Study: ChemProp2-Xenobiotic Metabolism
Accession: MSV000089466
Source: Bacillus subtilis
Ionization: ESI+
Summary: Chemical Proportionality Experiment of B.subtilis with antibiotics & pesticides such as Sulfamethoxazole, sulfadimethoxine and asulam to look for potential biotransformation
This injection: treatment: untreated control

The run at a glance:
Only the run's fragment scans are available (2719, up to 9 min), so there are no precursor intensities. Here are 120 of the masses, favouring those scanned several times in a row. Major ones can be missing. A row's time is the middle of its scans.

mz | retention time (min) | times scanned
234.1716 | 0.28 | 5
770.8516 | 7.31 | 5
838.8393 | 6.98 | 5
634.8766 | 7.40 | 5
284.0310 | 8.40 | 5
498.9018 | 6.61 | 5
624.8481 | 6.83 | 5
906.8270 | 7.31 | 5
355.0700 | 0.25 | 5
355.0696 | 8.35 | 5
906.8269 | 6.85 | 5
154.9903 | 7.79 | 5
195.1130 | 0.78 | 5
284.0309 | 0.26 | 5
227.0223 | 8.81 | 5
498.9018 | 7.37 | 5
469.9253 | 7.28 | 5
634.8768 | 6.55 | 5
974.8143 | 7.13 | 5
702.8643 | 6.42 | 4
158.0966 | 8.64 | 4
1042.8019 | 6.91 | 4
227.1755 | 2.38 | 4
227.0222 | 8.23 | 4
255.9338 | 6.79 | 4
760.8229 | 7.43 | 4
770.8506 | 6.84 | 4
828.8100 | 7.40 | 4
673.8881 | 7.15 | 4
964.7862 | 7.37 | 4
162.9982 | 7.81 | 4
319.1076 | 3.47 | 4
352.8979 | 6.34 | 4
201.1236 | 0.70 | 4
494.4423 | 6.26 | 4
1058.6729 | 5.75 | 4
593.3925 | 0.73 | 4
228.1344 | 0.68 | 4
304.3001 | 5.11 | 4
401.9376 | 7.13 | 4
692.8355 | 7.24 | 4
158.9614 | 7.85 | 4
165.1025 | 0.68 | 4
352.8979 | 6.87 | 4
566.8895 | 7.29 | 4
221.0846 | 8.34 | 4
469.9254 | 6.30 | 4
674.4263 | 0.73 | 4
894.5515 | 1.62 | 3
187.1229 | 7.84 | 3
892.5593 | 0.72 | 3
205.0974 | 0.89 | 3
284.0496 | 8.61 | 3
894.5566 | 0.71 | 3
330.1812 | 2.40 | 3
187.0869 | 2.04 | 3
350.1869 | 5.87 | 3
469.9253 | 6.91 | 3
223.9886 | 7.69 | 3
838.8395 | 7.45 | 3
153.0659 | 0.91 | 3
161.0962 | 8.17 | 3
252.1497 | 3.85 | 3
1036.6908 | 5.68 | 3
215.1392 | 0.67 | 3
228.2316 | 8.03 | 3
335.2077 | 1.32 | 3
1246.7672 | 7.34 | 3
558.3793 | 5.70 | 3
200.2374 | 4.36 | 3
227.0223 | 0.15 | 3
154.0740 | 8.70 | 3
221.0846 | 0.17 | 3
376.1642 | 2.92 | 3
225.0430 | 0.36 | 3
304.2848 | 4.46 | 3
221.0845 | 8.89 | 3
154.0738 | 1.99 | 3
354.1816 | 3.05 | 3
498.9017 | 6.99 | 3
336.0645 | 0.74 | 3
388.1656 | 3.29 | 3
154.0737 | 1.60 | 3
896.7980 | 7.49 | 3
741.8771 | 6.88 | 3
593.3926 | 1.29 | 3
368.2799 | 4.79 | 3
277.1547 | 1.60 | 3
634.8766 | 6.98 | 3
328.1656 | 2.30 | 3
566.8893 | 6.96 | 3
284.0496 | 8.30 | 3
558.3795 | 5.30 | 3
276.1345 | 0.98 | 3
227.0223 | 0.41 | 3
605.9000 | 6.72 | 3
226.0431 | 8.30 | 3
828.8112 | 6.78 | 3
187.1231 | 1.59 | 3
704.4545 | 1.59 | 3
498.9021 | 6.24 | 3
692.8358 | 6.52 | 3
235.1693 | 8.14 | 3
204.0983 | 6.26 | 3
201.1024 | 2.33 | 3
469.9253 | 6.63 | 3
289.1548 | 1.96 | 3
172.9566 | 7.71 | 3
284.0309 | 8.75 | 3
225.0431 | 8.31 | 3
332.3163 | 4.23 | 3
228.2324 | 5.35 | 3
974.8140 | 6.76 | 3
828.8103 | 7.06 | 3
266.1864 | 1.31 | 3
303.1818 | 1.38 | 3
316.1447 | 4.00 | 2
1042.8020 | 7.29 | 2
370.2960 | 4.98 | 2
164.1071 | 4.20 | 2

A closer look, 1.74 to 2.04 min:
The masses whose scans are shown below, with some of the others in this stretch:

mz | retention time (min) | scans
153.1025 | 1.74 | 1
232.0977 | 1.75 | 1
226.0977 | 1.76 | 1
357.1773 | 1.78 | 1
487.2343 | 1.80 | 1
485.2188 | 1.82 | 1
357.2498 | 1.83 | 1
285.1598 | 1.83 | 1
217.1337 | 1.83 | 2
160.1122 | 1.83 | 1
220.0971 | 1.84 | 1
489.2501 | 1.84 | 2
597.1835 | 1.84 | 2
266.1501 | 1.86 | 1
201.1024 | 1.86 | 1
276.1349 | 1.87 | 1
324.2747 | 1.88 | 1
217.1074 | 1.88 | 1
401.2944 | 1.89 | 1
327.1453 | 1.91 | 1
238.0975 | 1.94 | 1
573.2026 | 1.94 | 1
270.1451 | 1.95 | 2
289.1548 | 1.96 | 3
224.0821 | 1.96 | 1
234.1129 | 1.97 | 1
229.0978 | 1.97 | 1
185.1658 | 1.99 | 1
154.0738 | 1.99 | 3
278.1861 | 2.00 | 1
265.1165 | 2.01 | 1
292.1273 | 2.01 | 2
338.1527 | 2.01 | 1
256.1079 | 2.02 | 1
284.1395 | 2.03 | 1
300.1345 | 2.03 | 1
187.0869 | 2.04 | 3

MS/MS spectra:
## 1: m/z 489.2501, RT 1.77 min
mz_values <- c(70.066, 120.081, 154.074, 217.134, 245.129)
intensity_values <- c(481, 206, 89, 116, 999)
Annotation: Ion formula C28H33N4O4+; adduct and structure open. Class: Carboxylic acids and derivatives.
Assigned peaks:
  m/z 245.129 C14H17N2O2+
  m/z 217.134 C13H17N2O+
  m/z 120.081 C8H10N+
  m/z 70.066 C4H8N+

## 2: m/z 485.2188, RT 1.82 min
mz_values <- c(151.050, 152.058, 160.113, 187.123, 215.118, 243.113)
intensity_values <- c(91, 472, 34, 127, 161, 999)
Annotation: Ion formula C28H29N4O4+; adduct and structure open.
Assigned peaks:
  m/z 243.113 C14H15N2O2+
  m/z 215.118 C13H15N2O+
  m/z 187.123 C12H15N2+
  m/z 152.058 C7H8N2O2+•
  m/z 151.050 C7H7N2O2+

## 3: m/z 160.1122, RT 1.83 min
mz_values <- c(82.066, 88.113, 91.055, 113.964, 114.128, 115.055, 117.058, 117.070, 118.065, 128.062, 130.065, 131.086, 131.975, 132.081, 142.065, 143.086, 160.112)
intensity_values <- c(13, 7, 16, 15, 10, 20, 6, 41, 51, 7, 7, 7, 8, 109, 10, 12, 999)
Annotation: Ion formula C11H14N+; adduct and structure open.
Assigned peaks:
  m/z 160.112 precursor
  m/z 143.086 C11H11+ (loss of NH3)
  m/z 132.081 C9H10N+ (loss of C2H4)
  m/z 131.086 C10H11+ (loss of CH3N)
  m/z 130.065 C9H8N+ (loss of C2H6)
  m/z 118.065 C8H8N+ (loss of C3H6)
  m/z 117.070 C9H9+ (loss of C2H5N)
  m/z 115.055 C9H7+ (loss of C2H7N)
  m/z 91.055 C7H7+ (loss of C4H7N)
  m/z 82.066 C5H8N+ (loss of C6H6)

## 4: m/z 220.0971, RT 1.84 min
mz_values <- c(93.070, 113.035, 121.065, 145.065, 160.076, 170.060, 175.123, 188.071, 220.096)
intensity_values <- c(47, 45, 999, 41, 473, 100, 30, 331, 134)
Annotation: Ion formula C12H14NO3+; adduct and structure open.
Assigned peaks:
  m/z 220.096 precursor
  m/z 188.071 C11H10NO2+ (loss of CH4O)
  m/z 170.060 C11H8NO+
  m/z 160.076 C10H10NO+ (loss of C2H4O2)
  m/z 145.065 C10H9O+ (loss of C2H5NO2)
  m/z 121.065 C8H9O+ (loss of C4H5NO2)
  m/z 93.070 C7H9+ (loss of C5H5NO3)

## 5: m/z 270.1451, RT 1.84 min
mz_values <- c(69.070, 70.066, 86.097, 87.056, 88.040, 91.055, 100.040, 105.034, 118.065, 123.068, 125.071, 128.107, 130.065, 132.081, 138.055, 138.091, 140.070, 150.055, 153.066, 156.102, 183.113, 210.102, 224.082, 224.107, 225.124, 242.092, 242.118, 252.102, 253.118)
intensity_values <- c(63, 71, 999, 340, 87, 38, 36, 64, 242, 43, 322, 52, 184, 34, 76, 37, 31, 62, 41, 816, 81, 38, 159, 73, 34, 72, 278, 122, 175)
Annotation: Ion formula probably C12H20N3O4+.
Assigned peaks:
  m/z 253.118 C12H17N2O4+ (loss of NH3)
  m/z 183.113 C9H15N2O2+ (loss of C3H5NO2)
  m/z 156.102 C8H14NO2+ (loss of C4H6N2O2)
  m/z 153.066 C7H9N2O2+ (loss of C5H11NO2)
  m/z 150.055 C8H8NO2+ (loss of C4H12N2O2)
  m/z 138.055 C7H8NO2+ (loss of C5H12N2O2)
  m/z 130.065 C9H8N+
  m/z 128.107 C7H14NO+ (loss of C5H6N2O3)
  m/z 125.071 C6H9N2O+ (loss of C6H11NO3)
  m/z 118.065 C8H8N+ (loss of C4H12N2O4)
  m/z 105.034 C7H5O+ (loss of C5H15N3O3)
  m/z 88.040 C3H6NO2+ (loss of C9H14N2O2)
  m/z 87.056 C3H7N2O+ (loss of C9H13NO3)
  m/z 86.097 C5H12N+ (loss of C7H8N2O4)
  m/z 70.066 C4H8N+
  m/z 69.070 C5H9+

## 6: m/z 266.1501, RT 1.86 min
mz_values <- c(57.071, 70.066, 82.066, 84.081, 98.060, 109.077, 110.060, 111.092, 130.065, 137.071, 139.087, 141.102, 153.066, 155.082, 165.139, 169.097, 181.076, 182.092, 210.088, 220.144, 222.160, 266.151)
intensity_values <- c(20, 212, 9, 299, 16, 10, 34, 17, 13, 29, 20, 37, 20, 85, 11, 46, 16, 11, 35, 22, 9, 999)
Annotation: Ion formula C13H20N3O3+; adduct and structure open.
Assigned peaks:
  m/z 266.151 precursor
  m/z 220.144 C12H18N3O+ (loss of CH2O2)
  m/z 210.088 C9H12N3O3+ (loss of C4H8)
  m/z 181.076 C12H9N2+
  m/z 169.097 C8H13N2O2+ (loss of C5H7NO)
  m/z 155.082 C7H11N2O2+ (loss of C6H9NO)
  m/z 153.066 C7H9N2O2+ (loss of C6H11NO)
  m/z 141.102 C7H13N2O+ (loss of C6H7NO2)
  m/z 139.087 C7H11N2O+ (loss of C6H9NO2)
  m/z 137.071 C7H9N2O+ (loss of C6H11NO2)
  m/z 130.065 C9H8N+ (loss of C4H12N2O3)
  m/z 111.092 C6H11N2+ (loss of C7H9NO3)
  m/z 110.060 C6H8NO+ (loss of C7H12N2O2)
  m/z 98.060 C5H8NO+ (loss of C8H12N2O2)
  m/z 84.081 C5H10N+ (loss of C8H10N2O3)
  m/z 70.066 C4H8N+ (loss of C9H12N2O3)
  m/z 57.071 C4H9+

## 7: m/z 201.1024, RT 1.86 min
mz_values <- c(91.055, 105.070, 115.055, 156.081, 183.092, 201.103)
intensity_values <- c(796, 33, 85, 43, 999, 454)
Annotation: Ion formula C12H13N2O+; adduct and structure open.
Assigned peaks:
  m/z 201.103 precursor
  m/z 183.092 C12H11N2+ (loss of H2O)
  m/z 156.081 C11H10N+ (loss of CH3NO)
  m/z 115.055 C9H7+ (loss of C3H6N2O)
  m/z 91.055 C7H7+ (loss of C5H6N2O)

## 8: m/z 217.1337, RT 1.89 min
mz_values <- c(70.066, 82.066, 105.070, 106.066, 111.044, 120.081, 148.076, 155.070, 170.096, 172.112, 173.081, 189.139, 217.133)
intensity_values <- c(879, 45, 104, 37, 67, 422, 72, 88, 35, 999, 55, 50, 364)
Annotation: Ion formula C13H17N2O+; adduct and structure open. Possibly formed in the source.
Assigned peaks:
  m/z 217.133 precursor
  m/z 189.139 C12H17N2+ (loss of CO)
  m/z 172.112 C12H14N+ (loss of CH3NO)
  m/z 148.076 C9H10NO+ (loss of C4H7N)
  m/z 120.081 C8H10N+ (loss of C5H7NO)
  m/z 105.070 C8H9+ (loss of C5H8N2O)
  m/z 82.066 C5H8N+ (loss of C8H9NO)
  m/z 70.066 C4H8N+ (loss of C9H9NO)

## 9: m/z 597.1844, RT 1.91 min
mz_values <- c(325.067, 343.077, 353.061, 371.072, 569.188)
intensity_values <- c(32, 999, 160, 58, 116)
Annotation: Formula C23H31F3N4O9S ([M+H]+), rings plus double bonds: 9. No structure assigned.
Assigned peaks:
  m/z 569.188 C22H32F3N4O8S+ (loss of CO)

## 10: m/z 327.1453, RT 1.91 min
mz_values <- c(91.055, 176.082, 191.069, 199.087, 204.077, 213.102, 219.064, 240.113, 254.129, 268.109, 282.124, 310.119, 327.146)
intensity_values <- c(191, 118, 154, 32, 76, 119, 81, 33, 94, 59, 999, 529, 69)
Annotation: Ion C17H19N4O3+, likely [M+H]+ of C17H18N4O3; structure open.
Assigned peaks:
  m/z 327.146 precursor
  m/z 310.119 C17H16N3O3+ (loss of NH3)
  m/z 282.124 C16H16N3O2+ (loss of CH3NO)
  m/z 268.109 C15H14N3O2+ (loss of C2H5NO)
  m/z 254.129 C15H16N3O+ (loss of C2H3NO2)
  m/z 213.102 C13H13N2O+ (loss of C4H6N2O2)
  m/z 204.077 C10H10N3O2+ (loss of C7H9NO)
  m/z 191.069 C9H9N3O2+•
  m/z 176.082 C9H10N3O+ (loss of C8H9NO2)
  m/z 91.055 C7H7+

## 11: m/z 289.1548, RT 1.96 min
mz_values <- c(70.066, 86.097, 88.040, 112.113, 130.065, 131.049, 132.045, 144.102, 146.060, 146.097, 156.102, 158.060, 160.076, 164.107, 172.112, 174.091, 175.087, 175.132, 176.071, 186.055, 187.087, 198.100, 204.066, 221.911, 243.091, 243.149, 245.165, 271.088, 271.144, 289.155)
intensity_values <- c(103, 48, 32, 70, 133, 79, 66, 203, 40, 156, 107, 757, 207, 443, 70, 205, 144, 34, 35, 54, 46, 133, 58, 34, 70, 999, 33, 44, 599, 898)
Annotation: Ion C16H21N2O3+, likely [M+H]+ of C16H20N2O3; structure open.
Assigned peaks:
  m/z 289.155 precursor
  m/z 271.144 C16H19N2O2+ (loss of H2O)
  m/z 243.149 C15H19N2O+ (loss of CH2O2)
  m/z 204.066 C11H10NO3+ (loss of C5H11N)
  m/z 198.100 C9H14N2O3+•
  m/z 187.087 C11H11N2O+ (loss of C5H10O2)
  m/z 186.055 C11H8NO2+ (loss of C5H13NO)
  m/z 175.087 C10H11N2O+ (loss of C6H10O2)
  m/z 174.091 C11H12NO+ (loss of C5H9NO2)
  m/z 172.112 C12H14N+ (loss of C4H7NO3)
  m/z 164.107 C10H14NO+ (loss of C6H7NO2)
  m/z 160.076 C10H10NO+ (loss of C6H11NO2)
  m/z 158.060 C10H8NO+ (loss of C6H13NO2)
  m/z 156.102 C8H14NO2+ (loss of C8H7NO)
  m/z 146.097 C10H12N+ (loss of C6H9NO3)
  m/z 144.102 C7H14NO2+ (loss of C9H7NO)
  m/z 132.045 C8H6NO+ (loss of C8H15NO2)
  m/z 131.049 C9H7O+ (loss of C7H14N2O2)
  m/z 130.065 C9H8N+ (loss of C7H13NO3)
  m/z 112.113 C7H14N+ (loss of C9H7NO3)
  m/z 86.097 C5H12N+
  m/z 70.066 C4H8N+

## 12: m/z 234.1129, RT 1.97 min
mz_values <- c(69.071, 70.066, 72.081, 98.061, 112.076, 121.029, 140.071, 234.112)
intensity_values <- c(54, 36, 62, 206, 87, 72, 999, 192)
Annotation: Ion C13H16NO3+, likely [M+H]+ of C13H15NO3; structure open.
Assigned peaks:
  m/z 234.112 precursor
  m/z 140.071 C7H10NO2+ (loss of C6H6O)
  m/z 121.029 C7H5O2+ (loss of C6H11NO)
  m/z 112.076 C6H10NO+ (loss of C7H6O2)
  m/z 98.061 C5H8NO+ (loss of C8H8O2)
  m/z 72.081 C4H10N+ (loss of C9H6O3)
  m/z 69.071 C5H9+ (loss of C8H7NO3)

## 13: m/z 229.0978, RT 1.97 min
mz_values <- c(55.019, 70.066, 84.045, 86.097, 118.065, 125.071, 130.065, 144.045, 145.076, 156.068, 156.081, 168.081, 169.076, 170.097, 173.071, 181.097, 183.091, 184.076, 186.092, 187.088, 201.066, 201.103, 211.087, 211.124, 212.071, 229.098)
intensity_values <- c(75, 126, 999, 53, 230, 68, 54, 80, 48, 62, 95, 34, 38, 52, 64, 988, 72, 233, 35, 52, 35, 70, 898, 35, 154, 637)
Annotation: Ion formula probably C13H13N2O2+.
Structure candidates for C13H12N2O2 [M+H]+, most likely first:
  10% N-(2-ethynylphenyl)-5-oxopyrrolidine-2-carboxamide, C#Cc1ccccc1NC(=O)C1CCC(=O)N1
  90% other
Assigned peaks:
  m/z 229.098 precursor
  m/z 212.071 C13H10NO2+ (loss of NH3)
  m/z 211.087 C13H11N2O+ (loss of H2O)
  m/z 201.103 C12H13N2O+ (loss of CO)
  m/z 187.088 C11H11N2O+ (loss of C2H2O)
  m/z 184.076 C12H10NO+ (loss of CH3NO)
  m/z 183.091 C12H11N2+ (loss of CH2O2)
  m/z 173.071 C10H9N2O+ (loss of C3H4O)
  m/z 170.097 C12H12N+ (loss of CHNO2)
  m/z 156.081 C11H10N+ (loss of C2H3NO2)
  m/z 145.076 C9H9N2+ (loss of C4H4O2)
  m/z 144.045 C9H6NO+ (loss of C4H7NO)
  m/z 130.065 C9H8N+ (loss of C4H5NO2)
  m/z 125.071 C6H9N2O+ (loss of C7H4O)
  m/z 118.065 C8H8N+ (loss of C5H5NO2)
  m/z 84.045 C4H6NO+ (loss of C9H7NO)
  m/z 70.066 C4H8N+ (loss of C9H5NO2)
  m/z 55.019 C3H3O+ (loss of C10H10N2O)

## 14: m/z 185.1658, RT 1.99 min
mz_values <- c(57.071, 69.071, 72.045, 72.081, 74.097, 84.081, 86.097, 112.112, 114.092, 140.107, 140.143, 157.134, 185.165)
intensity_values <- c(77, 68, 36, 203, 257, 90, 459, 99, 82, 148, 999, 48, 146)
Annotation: Ion formula C10H21N2O+; adduct and structure open.
Assigned peaks:
  m/z 185.165 precursor
  m/z 157.134 C8H17N2O+ (loss of C2H4)
  m/z 140.143 C9H18N+ (loss of CH3NO)
  m/z 140.107 C8H14NO+ (loss of C2H7N)
  m/z 114.092 C6H12NO+ (loss of C4H9N)
  m/z 112.112 C7H14N+ (loss of C3H7NO)
  m/z 86.097 C5H12N+ (loss of C5H9NO)
  m/z 84.081 C5H10N+ (loss of C5H11NO)
  m/z 74.097 C4H12N+ (loss of C6H9NO)
  m/z 72.081 C4H10N+ (loss of C6H11NO)
  m/z 69.071 C5H9+ (loss of C5H12N2O)
  m/z 57.071 C4H9+ (loss of C6H12N2O)

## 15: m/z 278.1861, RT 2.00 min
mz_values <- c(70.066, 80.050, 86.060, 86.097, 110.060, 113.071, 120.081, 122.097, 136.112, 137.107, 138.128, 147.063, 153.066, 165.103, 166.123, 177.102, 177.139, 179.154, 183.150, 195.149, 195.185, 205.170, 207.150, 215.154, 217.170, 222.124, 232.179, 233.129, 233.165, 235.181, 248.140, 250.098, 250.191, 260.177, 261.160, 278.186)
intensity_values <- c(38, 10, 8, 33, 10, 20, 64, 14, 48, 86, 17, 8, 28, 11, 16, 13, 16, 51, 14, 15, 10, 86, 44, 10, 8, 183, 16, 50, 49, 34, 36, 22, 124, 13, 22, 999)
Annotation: Ion formula probably C15H24N3O2+.
Assigned peaks:
  m/z 278.186 precursor
  m/z 261.160 C15H21N2O2+ (loss of NH3)
  m/z 260.177 C15H22N3O+ (loss of H2O)
  m/z 250.191 C14H24N3O+ (loss of CO)
  m/z 248.140 C13H18N3O2+ (loss of C2H6)
  m/z 235.181 C14H23N2O+ (loss of HNCO)
  m/z 233.165 C14H21N2O+ (loss of CH3NO)
  m/z 233.129 C13H17N2O2+ (loss of C2H7N)
  m/z 222.124 C11H16N3O2+ (loss of C4H8)
  m/z 217.170 C14H21N2+ (loss of CH3NO2)
  m/z 215.154 C14H19N2+ (loss of CH5NO2)
  m/z 207.150 C12H19N2O+ (loss of C3H5NO)
  m/z 205.170 C13H21N2+ (loss of C2H3NO2)
  m/z 195.149 C11H19N2O+ (loss of C4H5NO)
  m/z 183.150 C10H19N2O+ (loss of C5H5NO)
  m/z 179.154 C11H19N2+ (loss of C4H5NO2)
  m/z 177.139 C11H17N2+ (loss of C4H7NO2)
  m/z 177.102 C10H13N2O+ (loss of C5H11NO)
  m/z 166.123 C10H16NO+ (loss of C5H8N2O)
  m/z 165.103 C9H13N2O+ (loss of C6H11NO)
  m/z 153.066 C7H9N2O2+ (loss of C8H15N)
  m/z 138.128 C9H16N+ (loss of C6H8N2O2)
  m/z 137.107 C8H13N2+ (loss of C7H11NO2)
  m/z 136.112 C9H14N+ (loss of C6H10N2O2)
  m/z 122.097 C8H12N+ (loss of C7H12N2O2)
  m/z 120.081 C8H10N+ (loss of C7H14N2O2)
  m/z 113.071 C5H9N2O+ (loss of C10H15NO)
  m/z 110.060 C6H8NO+ (loss of C9H16N2O)
  m/z 86.097 C5H12N+ (loss of C10H12N2O2)
  m/z 86.060 C4H8NO+ (loss of C11H16N2O)
  m/z 80.050 C5H6N+ (loss of C10H18N2O2)
  m/z 70.066 C4H8N+

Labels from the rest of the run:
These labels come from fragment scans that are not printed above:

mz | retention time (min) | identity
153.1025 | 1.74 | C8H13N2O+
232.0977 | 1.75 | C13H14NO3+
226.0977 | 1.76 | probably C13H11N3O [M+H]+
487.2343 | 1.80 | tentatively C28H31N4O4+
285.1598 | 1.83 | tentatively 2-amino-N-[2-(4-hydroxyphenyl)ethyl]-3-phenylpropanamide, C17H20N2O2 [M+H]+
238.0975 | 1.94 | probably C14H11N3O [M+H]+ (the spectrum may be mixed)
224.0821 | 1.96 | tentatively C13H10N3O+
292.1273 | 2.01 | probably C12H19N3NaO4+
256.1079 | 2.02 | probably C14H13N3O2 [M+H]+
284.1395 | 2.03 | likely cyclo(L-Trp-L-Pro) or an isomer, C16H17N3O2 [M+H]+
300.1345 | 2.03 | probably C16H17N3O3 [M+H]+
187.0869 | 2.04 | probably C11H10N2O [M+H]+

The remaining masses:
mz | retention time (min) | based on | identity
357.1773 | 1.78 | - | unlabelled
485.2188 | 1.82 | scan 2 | C28H29N4O4+
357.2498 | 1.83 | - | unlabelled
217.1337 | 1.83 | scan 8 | C13H17N2O+
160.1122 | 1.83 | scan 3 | C11H14N+
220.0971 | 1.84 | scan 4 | C12H14NO3+
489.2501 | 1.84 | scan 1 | C28H33N4O4+
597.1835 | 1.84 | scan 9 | probably C23H31F3N4O9S [M+H]+
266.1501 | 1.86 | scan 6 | C13H20N3O3+
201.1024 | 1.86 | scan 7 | C12H13N2O+
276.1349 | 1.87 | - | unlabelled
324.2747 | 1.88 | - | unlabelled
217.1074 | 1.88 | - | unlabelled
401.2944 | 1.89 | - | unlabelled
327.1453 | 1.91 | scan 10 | probably C17H18N4O3 [M+H]+
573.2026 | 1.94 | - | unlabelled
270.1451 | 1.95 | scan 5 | tentatively C12H20N3O4+
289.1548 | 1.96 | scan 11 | probably C16H20N2O3 [M+H]+
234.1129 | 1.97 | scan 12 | probably C13H15NO3 [M+H]+
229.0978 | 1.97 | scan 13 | tentatively C13H13N2O2+
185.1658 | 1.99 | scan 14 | C10H21N2O+
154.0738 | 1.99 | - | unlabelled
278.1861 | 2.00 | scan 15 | tentatively C15H24N3O2+
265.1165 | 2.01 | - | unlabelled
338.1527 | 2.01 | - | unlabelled